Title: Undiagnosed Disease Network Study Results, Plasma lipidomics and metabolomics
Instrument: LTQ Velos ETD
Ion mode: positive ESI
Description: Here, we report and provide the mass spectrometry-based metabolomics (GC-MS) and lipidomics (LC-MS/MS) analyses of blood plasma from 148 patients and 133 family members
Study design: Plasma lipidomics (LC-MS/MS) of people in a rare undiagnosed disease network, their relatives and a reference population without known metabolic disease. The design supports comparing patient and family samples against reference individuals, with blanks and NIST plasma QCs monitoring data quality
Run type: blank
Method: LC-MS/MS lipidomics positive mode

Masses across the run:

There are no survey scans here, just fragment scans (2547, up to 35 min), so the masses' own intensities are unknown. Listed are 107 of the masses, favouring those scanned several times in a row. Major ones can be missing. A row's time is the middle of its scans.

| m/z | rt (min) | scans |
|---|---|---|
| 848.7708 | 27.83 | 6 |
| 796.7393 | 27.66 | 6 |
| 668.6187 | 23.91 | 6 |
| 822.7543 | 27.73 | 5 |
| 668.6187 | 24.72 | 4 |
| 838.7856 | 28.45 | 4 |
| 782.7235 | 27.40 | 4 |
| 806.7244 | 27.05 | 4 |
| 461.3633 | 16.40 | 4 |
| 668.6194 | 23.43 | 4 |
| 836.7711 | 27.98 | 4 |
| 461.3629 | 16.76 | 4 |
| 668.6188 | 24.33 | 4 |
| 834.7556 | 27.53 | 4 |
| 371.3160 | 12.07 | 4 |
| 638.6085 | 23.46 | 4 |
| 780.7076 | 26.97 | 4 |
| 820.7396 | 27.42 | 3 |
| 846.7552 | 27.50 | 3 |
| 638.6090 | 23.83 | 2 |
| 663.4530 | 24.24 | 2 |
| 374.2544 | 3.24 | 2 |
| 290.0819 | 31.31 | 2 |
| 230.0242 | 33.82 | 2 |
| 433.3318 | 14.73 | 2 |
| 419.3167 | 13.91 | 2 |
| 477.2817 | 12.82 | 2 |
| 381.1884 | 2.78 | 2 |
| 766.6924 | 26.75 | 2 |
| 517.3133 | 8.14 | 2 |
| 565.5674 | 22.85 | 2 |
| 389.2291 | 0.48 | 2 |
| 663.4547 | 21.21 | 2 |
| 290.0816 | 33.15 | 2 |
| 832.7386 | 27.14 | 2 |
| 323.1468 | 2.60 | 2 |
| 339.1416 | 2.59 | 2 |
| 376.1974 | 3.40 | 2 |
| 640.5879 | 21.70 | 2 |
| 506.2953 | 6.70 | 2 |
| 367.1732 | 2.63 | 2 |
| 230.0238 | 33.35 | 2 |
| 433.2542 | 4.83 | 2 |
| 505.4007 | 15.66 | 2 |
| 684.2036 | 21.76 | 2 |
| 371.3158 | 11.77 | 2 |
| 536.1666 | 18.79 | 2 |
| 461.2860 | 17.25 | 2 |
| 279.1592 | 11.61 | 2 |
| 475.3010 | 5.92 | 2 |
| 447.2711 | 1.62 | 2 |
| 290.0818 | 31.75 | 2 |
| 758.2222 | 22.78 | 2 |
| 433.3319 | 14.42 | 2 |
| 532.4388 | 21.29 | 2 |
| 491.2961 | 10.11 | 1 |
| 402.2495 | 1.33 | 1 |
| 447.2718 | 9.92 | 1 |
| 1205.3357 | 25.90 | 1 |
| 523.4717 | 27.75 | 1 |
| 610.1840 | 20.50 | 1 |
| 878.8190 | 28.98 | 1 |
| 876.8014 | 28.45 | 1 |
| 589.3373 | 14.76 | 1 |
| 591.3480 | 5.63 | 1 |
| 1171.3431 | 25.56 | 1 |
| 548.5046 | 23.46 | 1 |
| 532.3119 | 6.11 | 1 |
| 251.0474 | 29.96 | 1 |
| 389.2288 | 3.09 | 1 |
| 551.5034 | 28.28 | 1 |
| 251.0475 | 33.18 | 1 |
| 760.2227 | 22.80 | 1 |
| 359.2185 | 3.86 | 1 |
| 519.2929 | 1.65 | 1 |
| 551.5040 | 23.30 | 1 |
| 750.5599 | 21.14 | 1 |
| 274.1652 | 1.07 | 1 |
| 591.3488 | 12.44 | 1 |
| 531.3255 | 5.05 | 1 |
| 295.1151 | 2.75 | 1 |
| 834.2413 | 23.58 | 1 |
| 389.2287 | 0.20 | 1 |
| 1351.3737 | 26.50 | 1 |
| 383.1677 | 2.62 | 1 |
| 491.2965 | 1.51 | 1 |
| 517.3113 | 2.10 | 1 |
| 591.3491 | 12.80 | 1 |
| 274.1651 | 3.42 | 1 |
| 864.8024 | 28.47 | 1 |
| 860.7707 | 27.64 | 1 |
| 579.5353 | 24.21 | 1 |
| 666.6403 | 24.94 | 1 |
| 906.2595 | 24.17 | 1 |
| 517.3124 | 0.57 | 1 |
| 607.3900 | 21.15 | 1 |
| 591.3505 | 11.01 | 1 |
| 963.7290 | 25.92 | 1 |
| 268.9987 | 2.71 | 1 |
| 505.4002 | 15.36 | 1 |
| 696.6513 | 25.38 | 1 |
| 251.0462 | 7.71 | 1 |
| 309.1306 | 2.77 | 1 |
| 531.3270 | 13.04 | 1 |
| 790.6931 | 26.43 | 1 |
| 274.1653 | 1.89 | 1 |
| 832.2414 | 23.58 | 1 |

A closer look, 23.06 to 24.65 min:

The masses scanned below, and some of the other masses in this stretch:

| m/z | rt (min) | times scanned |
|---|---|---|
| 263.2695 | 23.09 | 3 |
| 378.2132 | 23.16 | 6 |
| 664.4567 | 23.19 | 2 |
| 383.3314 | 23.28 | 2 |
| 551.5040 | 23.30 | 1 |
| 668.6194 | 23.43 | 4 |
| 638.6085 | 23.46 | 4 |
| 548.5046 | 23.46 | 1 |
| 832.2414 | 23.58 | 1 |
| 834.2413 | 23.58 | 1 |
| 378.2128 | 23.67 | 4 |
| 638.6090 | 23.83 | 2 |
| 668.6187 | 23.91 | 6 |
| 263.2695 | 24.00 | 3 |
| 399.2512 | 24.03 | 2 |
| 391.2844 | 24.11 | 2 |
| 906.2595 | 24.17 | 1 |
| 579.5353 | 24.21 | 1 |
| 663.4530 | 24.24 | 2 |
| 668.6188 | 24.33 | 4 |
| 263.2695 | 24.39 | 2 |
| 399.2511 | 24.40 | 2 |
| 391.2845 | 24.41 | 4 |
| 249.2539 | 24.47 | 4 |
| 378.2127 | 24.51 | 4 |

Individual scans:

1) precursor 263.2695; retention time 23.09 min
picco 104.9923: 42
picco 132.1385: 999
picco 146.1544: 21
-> Tentative composition C14H35N2O2+. Confidence 0.74.
Peak formulas, by exact mass: 132.1385 = C7H18NO+

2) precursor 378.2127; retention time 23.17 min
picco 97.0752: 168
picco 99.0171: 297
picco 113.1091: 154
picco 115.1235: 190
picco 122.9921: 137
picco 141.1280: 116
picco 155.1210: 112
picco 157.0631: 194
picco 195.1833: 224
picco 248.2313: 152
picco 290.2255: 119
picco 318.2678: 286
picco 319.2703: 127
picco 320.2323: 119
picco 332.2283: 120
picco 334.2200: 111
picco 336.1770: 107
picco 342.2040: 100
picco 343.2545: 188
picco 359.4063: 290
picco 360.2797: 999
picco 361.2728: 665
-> Tentative composition C17H32NO8+. This scan alone may not settle the call.

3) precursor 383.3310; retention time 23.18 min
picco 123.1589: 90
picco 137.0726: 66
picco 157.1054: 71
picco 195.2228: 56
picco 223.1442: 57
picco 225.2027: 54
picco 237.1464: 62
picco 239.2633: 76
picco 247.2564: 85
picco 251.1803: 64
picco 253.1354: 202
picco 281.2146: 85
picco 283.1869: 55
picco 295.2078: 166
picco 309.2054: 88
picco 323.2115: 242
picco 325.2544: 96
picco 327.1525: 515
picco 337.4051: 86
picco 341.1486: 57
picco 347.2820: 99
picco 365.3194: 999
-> Ion C27H43O+, likely [M+H]+ of C27H42O; structure open.

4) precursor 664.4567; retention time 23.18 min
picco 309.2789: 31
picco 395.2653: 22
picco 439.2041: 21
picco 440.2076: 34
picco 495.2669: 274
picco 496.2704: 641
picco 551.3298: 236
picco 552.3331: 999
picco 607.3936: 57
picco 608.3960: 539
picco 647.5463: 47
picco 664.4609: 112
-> Tentative composition C42H64O4P+. The selected precursor is its M+1 isotope peak.

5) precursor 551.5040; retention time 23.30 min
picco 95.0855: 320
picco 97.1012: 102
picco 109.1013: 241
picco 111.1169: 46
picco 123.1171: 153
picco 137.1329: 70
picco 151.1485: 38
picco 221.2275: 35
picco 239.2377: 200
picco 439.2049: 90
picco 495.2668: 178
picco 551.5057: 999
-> Ion formula C35H67O4+; adduct and structure open. Confidence 1.00. Class: Glycerolipids.
Peak formulas, by exact mass: 95.0855 = C7H11+ | 97.1012 = C7H13+ | 109.1013 = C8H13+ | 111.1169 = C8H15+ | 123.1171 = C9H15+ | 137.1329 = C10H17+ | 151.1485 = C11H19+ | 221.2275 = C16H29+ | 239.2377 = C16H31O+ | 551.5057 = C35H67O4+ (precursor)

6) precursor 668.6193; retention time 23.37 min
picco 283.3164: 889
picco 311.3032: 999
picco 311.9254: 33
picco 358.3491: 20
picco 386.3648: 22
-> Tentative composition C41H82NO5+. Much of the strong signal is not assigned to this ion.

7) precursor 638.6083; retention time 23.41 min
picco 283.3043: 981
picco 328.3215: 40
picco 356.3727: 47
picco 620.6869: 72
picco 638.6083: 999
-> Tentative composition C40H80NO4+.

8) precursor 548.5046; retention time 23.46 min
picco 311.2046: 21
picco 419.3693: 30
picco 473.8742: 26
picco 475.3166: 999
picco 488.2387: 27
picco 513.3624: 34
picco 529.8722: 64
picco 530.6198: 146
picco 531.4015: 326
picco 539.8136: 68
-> Ion formula C35H66NO3+; adduct and structure open. This scan alone may not settle the call. Much of the strong signal is not assigned to this ion.

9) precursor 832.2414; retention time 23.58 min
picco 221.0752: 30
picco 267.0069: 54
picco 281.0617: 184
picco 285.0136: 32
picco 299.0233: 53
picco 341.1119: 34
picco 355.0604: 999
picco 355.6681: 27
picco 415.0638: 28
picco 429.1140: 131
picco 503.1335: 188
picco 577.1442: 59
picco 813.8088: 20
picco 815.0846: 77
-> Reads as siloxane background ion. This scan alone may not settle the call. Confidence 0.93.

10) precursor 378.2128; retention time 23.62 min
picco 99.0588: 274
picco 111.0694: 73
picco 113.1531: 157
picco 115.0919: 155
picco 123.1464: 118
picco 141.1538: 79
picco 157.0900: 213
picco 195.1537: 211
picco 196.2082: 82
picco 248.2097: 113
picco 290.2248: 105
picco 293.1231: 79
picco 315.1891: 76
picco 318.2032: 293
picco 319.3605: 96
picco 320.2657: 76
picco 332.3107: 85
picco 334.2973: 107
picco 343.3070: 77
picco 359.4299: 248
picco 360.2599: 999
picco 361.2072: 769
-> Tentative composition C17H32NO8+. This scan alone may not settle the call.

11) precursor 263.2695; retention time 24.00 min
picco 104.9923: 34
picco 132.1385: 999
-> Tentative composition C14H35N2O2+. Confidence 0.74.
Peak formulas, by exact mass: 132.1385 = C7H18NO+

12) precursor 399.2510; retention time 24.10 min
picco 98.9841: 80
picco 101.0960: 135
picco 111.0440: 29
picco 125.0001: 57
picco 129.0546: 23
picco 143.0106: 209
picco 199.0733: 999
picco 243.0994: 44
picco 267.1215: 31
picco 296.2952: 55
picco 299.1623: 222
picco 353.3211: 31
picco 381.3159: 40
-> C18H39O7P, [M+H]+: Tri(butoxyethyl)phosphate or an isomer (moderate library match). CCCCOCCOP(=O)(OCCOCCCC)OCCOCCCC.
Peak formulas, by exact mass: 98.9841 = H4O4P+ | 101.0960 = C6H13O+ | 125.0001 = C2H6O4P+ | 143.0106 = C2H8O5P+ | 199.0733 = C6H16O5P+ | 243.0994 = C8H20O6P+ | 299.1623 = C12H28O6P+

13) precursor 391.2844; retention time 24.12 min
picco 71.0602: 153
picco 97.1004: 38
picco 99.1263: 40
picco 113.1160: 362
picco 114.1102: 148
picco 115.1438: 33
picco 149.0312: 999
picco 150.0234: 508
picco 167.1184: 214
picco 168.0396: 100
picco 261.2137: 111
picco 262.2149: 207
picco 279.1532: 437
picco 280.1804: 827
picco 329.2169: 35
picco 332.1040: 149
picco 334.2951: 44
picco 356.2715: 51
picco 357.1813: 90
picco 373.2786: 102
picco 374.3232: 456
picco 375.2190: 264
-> Tentative composition C24H39O4+. Much of the strong signal is not assigned to this ion.

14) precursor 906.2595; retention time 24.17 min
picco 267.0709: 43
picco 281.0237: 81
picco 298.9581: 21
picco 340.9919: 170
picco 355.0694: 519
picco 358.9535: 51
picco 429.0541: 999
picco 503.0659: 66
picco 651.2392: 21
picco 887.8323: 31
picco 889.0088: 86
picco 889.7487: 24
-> Reads as siloxane background ion. This scan alone may not settle the call. Confidence 0.93.

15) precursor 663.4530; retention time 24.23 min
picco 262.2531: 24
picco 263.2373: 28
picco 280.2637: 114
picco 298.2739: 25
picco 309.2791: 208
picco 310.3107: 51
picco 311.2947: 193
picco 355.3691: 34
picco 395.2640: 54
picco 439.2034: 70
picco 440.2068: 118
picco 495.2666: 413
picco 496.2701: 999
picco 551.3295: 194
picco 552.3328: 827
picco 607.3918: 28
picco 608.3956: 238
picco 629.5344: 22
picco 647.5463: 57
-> [M+H]+ of C42H63O4P, probably Tris(2,4-di-tert-butylphenyl)phosphate, CC(C)(C)c1ccc(OP(=O)(Oc2ccc(C(C)(C)C)cc2C(C)(C)C)Oc2ccc(C(C)(C)C)cc2C(C)(C)C)c(C(C)(C)C)c1.

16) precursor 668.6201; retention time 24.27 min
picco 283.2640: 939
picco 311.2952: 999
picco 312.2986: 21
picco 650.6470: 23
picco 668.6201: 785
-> Tentative composition C41H82NO5+.
Peak formulas, by exact mass: 283.2640 = C18H35O2+ | 311.2952 = C20H39O2+ | 668.6201 = C41H82NO5+ (precursor)

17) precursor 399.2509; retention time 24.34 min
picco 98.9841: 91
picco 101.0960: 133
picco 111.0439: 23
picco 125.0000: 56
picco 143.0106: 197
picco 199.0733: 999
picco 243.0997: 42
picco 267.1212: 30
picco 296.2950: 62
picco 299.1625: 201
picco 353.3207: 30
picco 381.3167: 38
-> Tentative: Tri(butoxyethyl)phosphate (C18H39O7P, [M+H]+), CCCCOCCOP(=O)(OCCOCCCC)OCCOCCCC, or a close isomer.
Peak formulas, by exact mass: 98.9841 = H4O4P+ | 101.0960 = C6H13O+ | 125.0000 = C2H6O4P+ | 143.0106 = C2H8O5P+ | 199.0733 = C6H16O5P+ | 243.0997 = C8H20O6P+ | 299.1625 = C12H28O6P+

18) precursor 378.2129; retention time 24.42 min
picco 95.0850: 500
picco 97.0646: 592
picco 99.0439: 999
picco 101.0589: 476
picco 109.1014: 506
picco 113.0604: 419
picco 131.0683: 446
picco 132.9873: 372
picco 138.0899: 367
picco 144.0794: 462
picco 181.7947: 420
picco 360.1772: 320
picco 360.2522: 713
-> Tentative composition C17H32NO8+. This scan alone may not settle the call. Confidence 0.73.
Peak formulas, by exact mass: 95.0850 = C7H11+ | 97.0646 = C6H9O+ | 99.0439 = C5H7O2+ | 101.0589 = C5H9O2+ | 109.1014 = C8H13+ | 113.0604 = C6H9O2+ | 360.1772 = C17H28O8+•

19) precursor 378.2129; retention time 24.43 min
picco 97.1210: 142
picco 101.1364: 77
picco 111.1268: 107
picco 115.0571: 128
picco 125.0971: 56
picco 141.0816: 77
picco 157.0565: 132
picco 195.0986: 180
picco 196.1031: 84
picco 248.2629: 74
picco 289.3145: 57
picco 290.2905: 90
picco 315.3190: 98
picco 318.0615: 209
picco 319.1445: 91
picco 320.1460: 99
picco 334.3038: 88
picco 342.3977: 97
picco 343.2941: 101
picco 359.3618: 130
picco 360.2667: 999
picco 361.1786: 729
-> Tentative composition C17H32NO8+. This scan alone may not settle the call.

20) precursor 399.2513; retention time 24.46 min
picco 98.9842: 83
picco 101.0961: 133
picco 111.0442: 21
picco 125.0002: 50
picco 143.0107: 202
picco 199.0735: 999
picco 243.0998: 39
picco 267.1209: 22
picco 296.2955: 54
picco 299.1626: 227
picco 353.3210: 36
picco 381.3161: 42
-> Level 3: C18H39O7P | [M+H]+ | Tri(butoxyethyl)phosphate or isomer | CCCCOCCOP(=O)(OCCOCCCC)OCCOCCCC.
Peak formulas, by exact mass: 98.9842 = H4O4P+ | 101.0961 = C6H13O+ | 125.0002 = C2H6O4P+ | 143.0107 = C2H8O5P+ | 199.0735 = C6H16O5P+ | 243.0998 = C8H20O6P+ | 299.1626 = C12H28O6P+

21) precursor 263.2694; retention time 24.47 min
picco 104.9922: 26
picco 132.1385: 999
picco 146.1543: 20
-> Tentative composition C14H35N2O2+. Confidence 0.74.
Peak formulas, by exact mass: 132.1385 = C7H18NO+

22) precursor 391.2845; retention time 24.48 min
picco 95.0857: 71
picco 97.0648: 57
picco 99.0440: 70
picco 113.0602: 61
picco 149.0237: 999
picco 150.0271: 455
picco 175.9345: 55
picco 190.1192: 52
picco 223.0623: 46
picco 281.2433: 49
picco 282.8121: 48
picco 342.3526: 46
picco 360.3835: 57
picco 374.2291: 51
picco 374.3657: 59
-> Tentatively Dioctyl Phthalate, CCCCCCCCOC(=O)c1ccccc1C(=O)OCCCCCCCC or a related isomer (C24H38O4, [M+H]+). Confidence 0.55.
Candidates for C24H38O4 [M+H]+, with the chance of each: Diisooctyl phthalate, CC(C)CCCCCOC(=O)c1ccccc1C(=O)OCCCCCC(C)C: 0.05 | Dioctyl Phthalate, CCCCCCCCOC(=O)c1ccccc1C(=O)OCCCCCCCC: 0.05 | Di-n-2-propylpentylphthalate, CCCC(CCC)COC(=O)c1ccccc1C(=O)OCC(CCC)CCC: 0.04 | not listed: 0.86
Peak formulas, by exact mass: 95.0857 = C7H11+ | 97.0648 = C6H9O+ | 99.0440 = C5H7O2+ | 113.0602 = C6H9O2+ | 149.0237 = C8H5O3+

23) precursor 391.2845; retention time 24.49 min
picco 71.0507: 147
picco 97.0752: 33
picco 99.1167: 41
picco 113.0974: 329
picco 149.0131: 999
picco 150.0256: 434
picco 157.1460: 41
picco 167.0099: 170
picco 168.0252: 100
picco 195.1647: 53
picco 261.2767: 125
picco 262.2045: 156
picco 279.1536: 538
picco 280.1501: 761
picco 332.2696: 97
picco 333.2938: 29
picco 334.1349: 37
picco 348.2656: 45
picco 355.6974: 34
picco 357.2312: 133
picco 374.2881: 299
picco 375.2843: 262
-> Tentative composition C24H39O4+. Much of the strong signal is not assigned to this ion.

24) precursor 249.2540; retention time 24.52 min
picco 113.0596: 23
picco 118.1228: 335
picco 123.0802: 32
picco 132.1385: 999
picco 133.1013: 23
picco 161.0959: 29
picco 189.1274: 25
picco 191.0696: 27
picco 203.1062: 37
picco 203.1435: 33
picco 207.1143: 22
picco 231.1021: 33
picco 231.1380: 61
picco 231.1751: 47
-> Low-mass fragments fit 132.1385 C7H18NO+, 118.1228 C6H16NO+.

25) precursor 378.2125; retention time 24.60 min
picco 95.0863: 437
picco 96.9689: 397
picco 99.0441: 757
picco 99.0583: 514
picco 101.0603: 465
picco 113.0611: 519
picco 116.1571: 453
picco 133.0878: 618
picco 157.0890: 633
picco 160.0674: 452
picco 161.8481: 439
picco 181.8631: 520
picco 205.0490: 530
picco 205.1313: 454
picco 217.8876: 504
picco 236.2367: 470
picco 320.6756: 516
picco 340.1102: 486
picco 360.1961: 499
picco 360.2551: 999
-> Tentative composition C17H32NO8+. This scan alone may not settle the call.

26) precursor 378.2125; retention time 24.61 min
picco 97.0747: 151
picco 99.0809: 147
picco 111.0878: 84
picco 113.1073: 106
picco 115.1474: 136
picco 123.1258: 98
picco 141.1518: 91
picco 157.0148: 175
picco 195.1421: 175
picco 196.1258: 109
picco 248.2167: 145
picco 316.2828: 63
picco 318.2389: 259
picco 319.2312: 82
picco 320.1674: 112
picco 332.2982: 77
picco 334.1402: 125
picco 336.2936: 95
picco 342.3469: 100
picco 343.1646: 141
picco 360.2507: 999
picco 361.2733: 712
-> Tentative composition C17H32NO8+. This scan alone may not settle the call.

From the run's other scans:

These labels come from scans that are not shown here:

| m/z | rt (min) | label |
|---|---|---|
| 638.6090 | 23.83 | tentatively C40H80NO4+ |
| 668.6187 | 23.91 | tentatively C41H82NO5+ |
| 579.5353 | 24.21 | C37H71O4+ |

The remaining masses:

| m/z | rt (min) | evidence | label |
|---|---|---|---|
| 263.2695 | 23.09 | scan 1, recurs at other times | tentatively C14H35N2O2+ (perhaps background, or a peak's tail) |
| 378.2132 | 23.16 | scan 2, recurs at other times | tentatively C17H32NO8+ (perhaps background, or a peak's tail) |
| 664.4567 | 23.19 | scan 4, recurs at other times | perhaps an isotope peak of C42H64O4P+ (perhaps background, or a peak's tail) |
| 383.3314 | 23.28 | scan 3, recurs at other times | probably C27H42O [M+H]+ (perhaps background, or a peak's tail) |
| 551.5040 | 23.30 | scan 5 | C35H67O4+ |
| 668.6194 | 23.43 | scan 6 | tentatively C41H82NO5+ (the spectrum may be mixed) |
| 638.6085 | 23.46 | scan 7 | tentatively C40H80NO4+ |
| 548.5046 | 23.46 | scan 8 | probably C35H66NO3+ (the spectrum may be mixed) |
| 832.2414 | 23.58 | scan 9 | probably a siloxane background ion |
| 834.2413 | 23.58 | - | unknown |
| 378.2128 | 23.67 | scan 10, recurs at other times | tentatively C17H32NO8+ (perhaps background, or a peak's tail) |
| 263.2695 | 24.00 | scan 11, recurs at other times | tentatively C14H35N2O2+ (perhaps background, or a peak's tail) |
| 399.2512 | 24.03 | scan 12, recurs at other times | tentatively Tri(butoxyethyl)phosphate or an isomer, C18H39O7P [M+H]+, usually a lab contaminant (perhaps background, or a peak's tail) |
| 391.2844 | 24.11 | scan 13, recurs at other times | tentatively C24H39O4+ (the spectrum may be mixed) (perhaps background, or a peak's tail) |
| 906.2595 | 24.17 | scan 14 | probably a siloxane background ion |
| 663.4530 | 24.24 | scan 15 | likely Tris(2,4-di-tert-butylphenyl)phosphate, C42H63O4P [M+H]+, usually a lab contaminant |
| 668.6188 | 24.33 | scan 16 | tentatively C41H82NO5+ |
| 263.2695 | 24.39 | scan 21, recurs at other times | tentatively C14H35N2O2+ (perhaps background, or a peak's tail) |
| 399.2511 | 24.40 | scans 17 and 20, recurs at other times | tentatively Tri(butoxyethyl)phosphate or an isomer, C18H39O7P [M+H]+, usually a lab contaminant (perhaps background, or a peak's tail) |
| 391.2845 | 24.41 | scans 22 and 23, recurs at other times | tentatively Dioctyl Phthalate or an isomer, C24H38O4 [M+H]+, usually a lab contaminant (perhaps background, or a peak's tail) |
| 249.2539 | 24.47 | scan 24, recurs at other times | unknown (perhaps background, or a peak's tail) |
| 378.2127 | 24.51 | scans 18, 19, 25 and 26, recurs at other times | tentatively C17H32NO8+ (perhaps background, or a peak's tail) |